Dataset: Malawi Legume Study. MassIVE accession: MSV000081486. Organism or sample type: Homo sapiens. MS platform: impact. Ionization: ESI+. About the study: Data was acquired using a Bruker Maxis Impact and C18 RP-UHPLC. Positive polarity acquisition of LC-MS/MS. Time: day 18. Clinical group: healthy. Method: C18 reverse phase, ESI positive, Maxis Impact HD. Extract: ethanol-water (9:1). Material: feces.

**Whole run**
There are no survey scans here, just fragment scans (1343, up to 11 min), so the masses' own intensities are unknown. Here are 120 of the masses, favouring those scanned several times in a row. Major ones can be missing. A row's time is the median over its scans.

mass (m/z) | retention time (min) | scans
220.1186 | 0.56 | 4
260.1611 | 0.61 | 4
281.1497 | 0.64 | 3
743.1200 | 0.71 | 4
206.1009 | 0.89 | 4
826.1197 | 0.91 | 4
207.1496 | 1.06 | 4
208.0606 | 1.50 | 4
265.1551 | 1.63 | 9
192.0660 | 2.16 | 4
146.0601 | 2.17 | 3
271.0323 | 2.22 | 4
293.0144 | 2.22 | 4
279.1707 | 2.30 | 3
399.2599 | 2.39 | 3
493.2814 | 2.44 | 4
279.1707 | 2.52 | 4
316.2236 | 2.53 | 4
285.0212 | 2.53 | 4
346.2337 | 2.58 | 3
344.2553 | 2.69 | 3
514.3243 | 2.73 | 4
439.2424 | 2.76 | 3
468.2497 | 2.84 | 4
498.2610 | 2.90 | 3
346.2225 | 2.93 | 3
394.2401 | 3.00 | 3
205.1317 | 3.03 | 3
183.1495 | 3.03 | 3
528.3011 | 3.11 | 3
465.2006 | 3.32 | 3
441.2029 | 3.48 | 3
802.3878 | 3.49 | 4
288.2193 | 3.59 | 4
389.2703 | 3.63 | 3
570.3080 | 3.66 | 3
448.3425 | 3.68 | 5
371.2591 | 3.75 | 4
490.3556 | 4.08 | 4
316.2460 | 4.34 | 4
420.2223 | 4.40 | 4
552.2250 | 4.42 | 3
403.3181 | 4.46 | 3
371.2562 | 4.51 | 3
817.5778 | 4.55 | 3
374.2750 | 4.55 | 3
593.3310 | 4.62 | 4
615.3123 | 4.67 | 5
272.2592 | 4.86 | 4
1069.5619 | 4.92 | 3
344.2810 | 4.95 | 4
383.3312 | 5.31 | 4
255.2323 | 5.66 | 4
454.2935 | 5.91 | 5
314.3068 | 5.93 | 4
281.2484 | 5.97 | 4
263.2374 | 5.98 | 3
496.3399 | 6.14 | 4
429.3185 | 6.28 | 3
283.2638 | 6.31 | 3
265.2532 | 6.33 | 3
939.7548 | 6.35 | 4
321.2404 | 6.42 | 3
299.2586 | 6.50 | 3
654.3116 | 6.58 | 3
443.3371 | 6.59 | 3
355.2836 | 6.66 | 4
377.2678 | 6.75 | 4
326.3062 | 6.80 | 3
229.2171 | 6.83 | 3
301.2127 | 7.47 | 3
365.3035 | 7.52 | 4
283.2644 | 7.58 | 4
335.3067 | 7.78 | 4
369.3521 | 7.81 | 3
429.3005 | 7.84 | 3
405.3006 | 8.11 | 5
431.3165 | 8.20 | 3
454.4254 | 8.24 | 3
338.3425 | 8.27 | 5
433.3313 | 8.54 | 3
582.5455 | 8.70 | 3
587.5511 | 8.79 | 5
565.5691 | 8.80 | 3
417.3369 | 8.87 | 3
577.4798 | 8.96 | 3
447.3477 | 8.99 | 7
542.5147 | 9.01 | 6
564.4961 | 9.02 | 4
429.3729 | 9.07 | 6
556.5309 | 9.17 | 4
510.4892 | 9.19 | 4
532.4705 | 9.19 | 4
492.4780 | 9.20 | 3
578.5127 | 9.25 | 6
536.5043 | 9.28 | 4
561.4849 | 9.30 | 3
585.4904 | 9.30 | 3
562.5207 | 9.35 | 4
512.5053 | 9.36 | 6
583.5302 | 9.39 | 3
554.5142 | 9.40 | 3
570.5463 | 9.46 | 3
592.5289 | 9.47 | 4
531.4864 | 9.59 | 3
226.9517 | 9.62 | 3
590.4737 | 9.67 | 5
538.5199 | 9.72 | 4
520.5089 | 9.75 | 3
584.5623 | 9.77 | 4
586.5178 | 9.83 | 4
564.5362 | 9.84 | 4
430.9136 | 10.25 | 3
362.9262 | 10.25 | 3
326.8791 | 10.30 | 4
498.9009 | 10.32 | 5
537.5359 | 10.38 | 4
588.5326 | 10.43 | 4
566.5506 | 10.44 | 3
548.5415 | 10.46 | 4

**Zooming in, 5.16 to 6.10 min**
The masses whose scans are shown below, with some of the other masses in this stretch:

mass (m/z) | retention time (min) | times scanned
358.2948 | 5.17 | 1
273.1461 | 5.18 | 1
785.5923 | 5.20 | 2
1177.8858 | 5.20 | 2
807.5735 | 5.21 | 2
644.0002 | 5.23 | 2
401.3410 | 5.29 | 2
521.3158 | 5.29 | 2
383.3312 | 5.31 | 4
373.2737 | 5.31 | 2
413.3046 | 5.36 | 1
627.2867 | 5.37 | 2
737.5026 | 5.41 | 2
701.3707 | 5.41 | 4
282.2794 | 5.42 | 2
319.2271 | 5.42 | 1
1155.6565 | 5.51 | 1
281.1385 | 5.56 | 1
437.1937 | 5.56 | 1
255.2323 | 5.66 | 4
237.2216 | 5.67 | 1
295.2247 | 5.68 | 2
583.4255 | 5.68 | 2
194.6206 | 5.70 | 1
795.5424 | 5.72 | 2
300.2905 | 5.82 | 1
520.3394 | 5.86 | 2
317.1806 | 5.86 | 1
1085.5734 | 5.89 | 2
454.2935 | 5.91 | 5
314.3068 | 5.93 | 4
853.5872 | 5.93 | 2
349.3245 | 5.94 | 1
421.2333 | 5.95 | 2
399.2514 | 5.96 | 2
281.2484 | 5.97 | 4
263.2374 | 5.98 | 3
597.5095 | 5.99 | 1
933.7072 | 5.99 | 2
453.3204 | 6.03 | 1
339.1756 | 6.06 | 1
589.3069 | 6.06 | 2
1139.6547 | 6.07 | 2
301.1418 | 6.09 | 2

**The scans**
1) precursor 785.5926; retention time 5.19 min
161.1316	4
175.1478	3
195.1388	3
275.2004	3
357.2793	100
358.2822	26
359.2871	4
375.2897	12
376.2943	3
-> Composition C48H81O8+; not identified further. Estimated probability 1.00. Class: Steroids and steroid derivatives.
Fragment ions: 375.2897 = C24H39O3+ | 357.2793 = C24H37O2+ | 161.1316 = C12H17+

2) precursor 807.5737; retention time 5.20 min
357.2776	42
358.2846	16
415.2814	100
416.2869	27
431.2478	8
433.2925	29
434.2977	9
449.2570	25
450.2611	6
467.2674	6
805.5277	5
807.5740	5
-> Composition C48H80NaO8+; not identified further. Estimated probability 1.00. Class: Steroids and steroid derivatives.

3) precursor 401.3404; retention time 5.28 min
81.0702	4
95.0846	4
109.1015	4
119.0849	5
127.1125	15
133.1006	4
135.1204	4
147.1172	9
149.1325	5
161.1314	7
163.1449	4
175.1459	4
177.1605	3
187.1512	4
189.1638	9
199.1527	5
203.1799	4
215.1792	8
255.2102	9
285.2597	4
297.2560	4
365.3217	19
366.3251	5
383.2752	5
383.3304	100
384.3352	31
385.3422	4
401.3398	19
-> [M+H]+ of C27H44O2; a weak lead is 24-oxocholesterol (LMST01010133), CC(C)C(=O)CCC(C)C1CCC2C3CC=C4CC(O)CCC4(C)C3CCC12C or something close to it. Estimated probability 0.57. Class: Steroids and steroid derivatives.
Possible structures for C27H44O2 [M+H]+ (probability): 0.26 24-oxocholesterol (LMST01010133), CC(C)C(=O)CCC(C)C1CCC2C3CC=C4CC(O)CCC4(C)C3CCC12C | 0.74 not listed
Fragment ions: 401.3398 = C27H45O2+ precursor | 383.3304 = C27H43O+ loss of H2O | 365.3217 = C27H41+ loss of 2 H2O | 255.2102 = C19H27+ | 215.1792 = C16H23+ | 189.1638 = C14H21+ | 161.1314 = C12H17+ | 149.1325 = C11H17+ | 147.1172 = C11H15+ | 133.1006 = C10H13+ | 127.1125 = C8H15O+ | 119.0849 = C9H11+ | 81.0702 = C6H9+

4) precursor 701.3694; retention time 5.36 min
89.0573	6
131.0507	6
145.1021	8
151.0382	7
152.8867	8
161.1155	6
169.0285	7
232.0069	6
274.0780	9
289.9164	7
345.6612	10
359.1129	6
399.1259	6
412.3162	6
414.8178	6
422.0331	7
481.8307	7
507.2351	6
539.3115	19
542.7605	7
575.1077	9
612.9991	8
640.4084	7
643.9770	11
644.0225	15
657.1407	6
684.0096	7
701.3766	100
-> Ion formula probably C33H58NaO14+. A better scan would help confirm this.

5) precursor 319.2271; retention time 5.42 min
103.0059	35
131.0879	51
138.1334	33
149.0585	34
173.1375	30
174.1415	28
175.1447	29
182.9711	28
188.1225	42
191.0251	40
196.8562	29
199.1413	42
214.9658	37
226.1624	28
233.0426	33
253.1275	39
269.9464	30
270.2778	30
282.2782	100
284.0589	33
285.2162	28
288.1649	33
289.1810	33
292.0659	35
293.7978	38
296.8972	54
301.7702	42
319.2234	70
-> Ion formula probably C20H31O3+.

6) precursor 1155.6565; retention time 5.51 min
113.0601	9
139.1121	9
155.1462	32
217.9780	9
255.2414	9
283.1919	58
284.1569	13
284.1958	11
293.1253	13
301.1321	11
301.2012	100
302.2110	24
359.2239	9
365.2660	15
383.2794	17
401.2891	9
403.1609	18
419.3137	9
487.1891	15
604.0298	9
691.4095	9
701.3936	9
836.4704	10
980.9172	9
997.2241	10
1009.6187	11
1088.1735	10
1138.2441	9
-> Low-mass fragments fit 139.1121 C9H15O+, 113.0601 C6H9O2+.

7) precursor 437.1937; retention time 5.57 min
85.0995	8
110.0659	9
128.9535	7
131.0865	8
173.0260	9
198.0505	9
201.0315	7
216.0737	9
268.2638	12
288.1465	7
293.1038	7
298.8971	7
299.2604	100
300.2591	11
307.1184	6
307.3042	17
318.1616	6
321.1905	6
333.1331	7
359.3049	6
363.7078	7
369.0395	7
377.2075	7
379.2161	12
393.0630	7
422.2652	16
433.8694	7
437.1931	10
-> Ion formula probably C24H30NaO6+. Much of the strong signal is not assigned to this ion.

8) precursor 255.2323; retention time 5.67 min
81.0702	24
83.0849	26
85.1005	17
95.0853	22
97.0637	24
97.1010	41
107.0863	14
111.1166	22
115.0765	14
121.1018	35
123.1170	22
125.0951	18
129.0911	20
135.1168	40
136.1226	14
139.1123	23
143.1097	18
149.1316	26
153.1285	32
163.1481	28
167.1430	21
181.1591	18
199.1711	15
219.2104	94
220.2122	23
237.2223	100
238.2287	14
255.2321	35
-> Composition C16H31O2+; not identified further. Estimated probability 1.00.
Fragment ions: 255.2321 = C16H31O2+ precursor | 237.2223 = C16H29O+ loss of H2O | 219.2104 = C16H27+ loss of 2 H2O | 181.1591 = C12H21O+ loss of C4H10O | 167.1430 = C11H19O+ loss of C5H12O | 139.1123 = C9H15O+ | 135.1168 = C10H15+ | 129.0911 = C7H13O2+ | 125.0951 = C8H13O+ | 123.1170 = C9H15+ | 121.1018 = C9H13+ | 111.1166 = C8H15+ | 107.0863 = C8H11+ | 97.1010 = C7H13+ | 97.0637 = C6H9O+ | 95.0853 = C7H11+ | 85.1005 = C6H13+ | 83.0849 = C6H11+ | 81.0702 = C6H9+

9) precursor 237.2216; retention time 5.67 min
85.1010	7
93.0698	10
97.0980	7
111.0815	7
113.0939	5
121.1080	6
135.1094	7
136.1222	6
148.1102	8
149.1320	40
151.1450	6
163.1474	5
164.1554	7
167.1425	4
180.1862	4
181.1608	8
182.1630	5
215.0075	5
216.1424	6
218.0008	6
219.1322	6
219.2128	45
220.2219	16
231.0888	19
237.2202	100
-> Likely formula C16H28O ([M+H]+, ion C16H29O+).

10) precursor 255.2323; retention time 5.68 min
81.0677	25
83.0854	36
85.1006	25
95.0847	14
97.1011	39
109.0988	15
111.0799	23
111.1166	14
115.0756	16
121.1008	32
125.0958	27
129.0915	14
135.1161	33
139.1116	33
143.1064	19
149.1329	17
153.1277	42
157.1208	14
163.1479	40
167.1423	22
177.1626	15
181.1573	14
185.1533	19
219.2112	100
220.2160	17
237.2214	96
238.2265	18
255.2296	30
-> Composition C16H31O2+; not identified further. Estimated probability 1.00.
Fragment ions: 255.2296 = C16H31O2+ precursor | 237.2214 = C16H29O+ loss of H2O | 219.2112 = C16H27+ loss of 2 H2O | 185.1533 = C11H21O2+ loss of C5H10 | 177.1626 = C13H21+ | 167.1423 = C11H19O+ loss of C5H12O | 153.1277 = C10H17O+ | 143.1064 = C8H15O2+ | 139.1116 = C9H15O+ | 135.1161 = C10H15+ | 129.0915 = C7H13O2+ | 125.0958 = C8H13O+ | 121.1008 = C9H13+ | 115.0756 = C6H11O2+ | 111.1166 = C8H15+ | 111.0799 = C7H11O+ | 97.1011 = C7H13+ | 95.0847 = C7H11+ | 85.1006 = C6H13+ | 83.0854 = C6H11+

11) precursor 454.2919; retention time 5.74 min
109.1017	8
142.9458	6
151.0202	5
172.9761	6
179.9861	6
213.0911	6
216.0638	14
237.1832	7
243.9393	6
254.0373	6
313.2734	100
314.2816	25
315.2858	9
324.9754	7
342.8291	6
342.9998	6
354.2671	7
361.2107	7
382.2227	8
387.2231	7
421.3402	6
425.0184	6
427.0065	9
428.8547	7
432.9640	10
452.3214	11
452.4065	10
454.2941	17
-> Fragments are those of a lysophosphatidylethanolamine. Mass fits LPE 16:0, C21H44NO7P, as [M+H]+. The spectrum gives chain length, not branching or attachment site.
Fragment ions: 454.2941 = C21H45NO7P+ precursor | 313.2734 = C19H37O3+ | 216.0638 = C5H15NO6P+ | 213.0911 = C14H13O2+ | 109.1017 = C8H13+

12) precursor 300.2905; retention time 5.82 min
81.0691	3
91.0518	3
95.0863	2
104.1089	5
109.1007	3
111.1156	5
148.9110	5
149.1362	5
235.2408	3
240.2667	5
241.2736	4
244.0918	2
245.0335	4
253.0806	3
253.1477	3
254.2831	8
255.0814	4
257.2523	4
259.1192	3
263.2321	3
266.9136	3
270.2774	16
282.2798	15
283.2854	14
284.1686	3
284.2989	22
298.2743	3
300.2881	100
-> Composition C18H38NO2+; not identified further.

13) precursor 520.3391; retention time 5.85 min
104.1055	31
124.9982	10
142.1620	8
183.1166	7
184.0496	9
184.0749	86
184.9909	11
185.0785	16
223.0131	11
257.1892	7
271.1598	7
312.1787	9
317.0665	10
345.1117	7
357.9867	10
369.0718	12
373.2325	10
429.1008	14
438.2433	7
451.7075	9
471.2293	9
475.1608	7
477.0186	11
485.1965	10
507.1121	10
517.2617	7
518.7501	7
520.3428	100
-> [M+H]+ of LPC 18:2, C26H50NO7P (rule-based lipid annotation).
Fragment ions: 520.3428 = C26H51NO7P+ precursor | 373.2325 = C16H38O7P+ | 257.1892 = C18H25O+ | 184.0749 = C12H10NO+ | 183.1166 = C14H15+

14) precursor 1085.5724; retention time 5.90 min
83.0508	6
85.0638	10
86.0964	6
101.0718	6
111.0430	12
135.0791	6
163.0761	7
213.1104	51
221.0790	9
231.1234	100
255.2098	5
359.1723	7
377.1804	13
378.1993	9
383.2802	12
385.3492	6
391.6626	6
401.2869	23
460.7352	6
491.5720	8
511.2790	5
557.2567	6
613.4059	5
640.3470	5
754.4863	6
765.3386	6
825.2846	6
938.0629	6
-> Likely formula C51H88O24 ([M+H]+, ion C51H89O24+). Estimated probability 0.87. Class: Organooxygen compounds. A better scan would help confirm this.
Fragment ions: 765.3386 = C31H57O21+ | 401.2869 = C22H41O6+ | 383.2802 = C22H39O5+ | 377.1804 = C17H29O9+ | 255.2098 = C19H27+ | 231.1234 = C11H19O5+ | 163.0761 = C10H11O2+ | 111.0430 = C6H7O2+ | 85.0638 = C5H9O+

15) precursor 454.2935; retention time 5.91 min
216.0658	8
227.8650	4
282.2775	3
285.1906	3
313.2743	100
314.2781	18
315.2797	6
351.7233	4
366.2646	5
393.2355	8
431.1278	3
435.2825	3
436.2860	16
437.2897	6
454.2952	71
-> [M+H]+ of LPE 16:0, C21H44NO7P (rule-based lipid annotation). The spectrum gives chain length, not branching or attachment site.
Fragment ions: 454.2952 = C21H45NO7P+ precursor | 366.2646 = C21H36NO4+ | 313.2743 = C19H37O3+

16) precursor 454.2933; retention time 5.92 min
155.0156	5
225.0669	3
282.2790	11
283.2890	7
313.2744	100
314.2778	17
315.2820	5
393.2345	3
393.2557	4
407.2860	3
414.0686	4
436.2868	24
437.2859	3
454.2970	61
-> lysophosphatidylethanolamine; LPE 16:0; C21H44NO7P; [M+H]+. The spectrum gives chain length, not branching or attachment site.
Fragment ions: 454.2970 = C21H45NO7P+ precursor | 313.2744 = C19H37O3+ | 282.2790 = C18H36NO+

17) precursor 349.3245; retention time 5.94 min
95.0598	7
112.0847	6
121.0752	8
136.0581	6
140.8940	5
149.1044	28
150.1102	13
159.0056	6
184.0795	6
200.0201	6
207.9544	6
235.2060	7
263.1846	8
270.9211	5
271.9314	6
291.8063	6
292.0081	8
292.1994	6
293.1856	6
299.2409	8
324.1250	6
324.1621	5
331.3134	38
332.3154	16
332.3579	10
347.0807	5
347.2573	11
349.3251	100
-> Precursor loses H2O to 331.3134. Low-mass fragments fit 121.0752 C7H9N2+, 95.0598 C5H7N2+.

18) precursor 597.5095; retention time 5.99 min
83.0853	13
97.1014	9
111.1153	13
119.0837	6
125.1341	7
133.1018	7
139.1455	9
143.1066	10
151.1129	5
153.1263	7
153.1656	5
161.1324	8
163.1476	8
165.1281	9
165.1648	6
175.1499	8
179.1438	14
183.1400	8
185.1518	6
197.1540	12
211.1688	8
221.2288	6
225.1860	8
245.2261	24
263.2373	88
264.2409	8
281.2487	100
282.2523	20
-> Composition C36H69O6+; not identified further. Estimated probability 0.99. Class: Fatty Acyls.
Fragment ions: 281.2487 = C18H33O2+ | 263.2373 = C18H31O+ | 245.2261 = C18H29+ | 225.1860 = C14H25O2+ | 211.1688 = C13H23O2+ | 197.1540 = C12H21O2+ | 179.1438 = C12H19O+ | 165.1281 = C11H17O+ | 163.1476 = C12H19+ | 161.1324 = C12H17+ | 153.1263 = C10H17O+ | 143.1066 = C8H15O2+ | 133.1018 = C10H13+ | 97.1014 = C7H13+ | 83.0853 = C6H11+

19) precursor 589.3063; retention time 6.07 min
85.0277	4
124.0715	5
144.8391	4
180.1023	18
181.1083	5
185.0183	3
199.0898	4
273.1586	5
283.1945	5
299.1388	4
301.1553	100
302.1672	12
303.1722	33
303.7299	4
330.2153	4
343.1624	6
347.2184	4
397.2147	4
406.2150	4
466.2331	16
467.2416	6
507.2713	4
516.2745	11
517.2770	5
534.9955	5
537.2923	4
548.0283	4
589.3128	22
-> Likely formula C33H40N4O6 ([M+H]+, ion C33H41N4O6+). A better scan would help confirm this. Estimated probability 0.70.
Possible structures for C33H40N4O6 [M+H]+ (probability): 0.13 C=CC1=C(C)C(Cc2[nH]c(Cc3[nH]c(CC4NC(=O)C(C)=C4C=C)c(C)c3CCC(=O)O)c(CCC(=O)O)c2C)NC1=O | 0.87 not listed
Fragment ions: 516.2745 = C32H38NO5+ loss of CH3N3O | 466.2331 = C26H32N3O5+ | 343.1624 = C14H23N4O6+ | 302.1672 = C22H22O+• | 301.1553 = C17H21N2O3+ | 273.1586 = C16H21N2O2+ | 180.1023 = C10H14NO2+

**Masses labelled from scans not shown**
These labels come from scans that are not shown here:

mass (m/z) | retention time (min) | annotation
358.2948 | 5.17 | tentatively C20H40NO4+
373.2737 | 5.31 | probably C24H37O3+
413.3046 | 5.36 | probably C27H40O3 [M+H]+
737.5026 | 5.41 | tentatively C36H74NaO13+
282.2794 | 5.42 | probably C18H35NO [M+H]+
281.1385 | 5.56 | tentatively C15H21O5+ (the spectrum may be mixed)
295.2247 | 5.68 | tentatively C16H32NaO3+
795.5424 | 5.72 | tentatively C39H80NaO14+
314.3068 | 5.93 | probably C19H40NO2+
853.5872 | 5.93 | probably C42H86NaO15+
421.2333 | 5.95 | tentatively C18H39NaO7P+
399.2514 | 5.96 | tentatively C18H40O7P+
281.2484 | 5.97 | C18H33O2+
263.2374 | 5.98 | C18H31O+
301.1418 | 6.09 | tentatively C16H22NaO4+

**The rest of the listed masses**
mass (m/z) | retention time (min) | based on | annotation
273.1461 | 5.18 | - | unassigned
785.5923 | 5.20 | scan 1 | C48H81O8+
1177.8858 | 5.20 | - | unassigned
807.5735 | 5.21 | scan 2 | C48H80NaO8+
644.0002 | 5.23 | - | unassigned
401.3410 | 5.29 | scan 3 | tentatively 24-oxocholesterol (LMST01010133) or an isomer, C27H44O2 [M+H]+
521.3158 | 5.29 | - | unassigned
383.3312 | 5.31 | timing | probably [M+H-H2O]+ of the molecule that gives 401.3410 (tentatively 24-oxocholesterol (LMST01010133) or an isomer)
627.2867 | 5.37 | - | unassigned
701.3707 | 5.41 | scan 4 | tentatively C33H58NaO14+
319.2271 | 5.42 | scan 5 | tentatively C20H31O3+
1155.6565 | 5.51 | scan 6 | unassigned
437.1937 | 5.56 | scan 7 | tentatively C24H30NaO6+ (the spectrum may be mixed)
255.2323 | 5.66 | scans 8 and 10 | C16H31O2+
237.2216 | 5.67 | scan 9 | probably C16H28O [M+H]+
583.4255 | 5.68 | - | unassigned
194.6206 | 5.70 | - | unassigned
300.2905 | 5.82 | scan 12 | probably C18H38NO2+
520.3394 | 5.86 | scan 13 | LPC 18:2, C26H50NO7P [M+H]+
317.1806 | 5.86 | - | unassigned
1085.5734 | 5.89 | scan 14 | probably C51H88O24 [M+H]+
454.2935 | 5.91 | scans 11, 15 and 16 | LPE 16:0, C21H44NO7P [M+H]+
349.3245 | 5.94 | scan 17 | unassigned
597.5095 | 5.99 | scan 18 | C36H69O6+
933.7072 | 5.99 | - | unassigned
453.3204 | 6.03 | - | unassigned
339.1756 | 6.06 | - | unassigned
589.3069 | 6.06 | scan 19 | probably C33H40N4O6 [M+H]+
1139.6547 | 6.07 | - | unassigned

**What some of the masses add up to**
- At 5.29 min, 2 masses probably come from one molecule, tentatively 24-oxocholesterol (LMST01010133) or an isomer (C27H44O2): 401.3410 [M+H]+ and 383.3312 [M+H-H2O]+.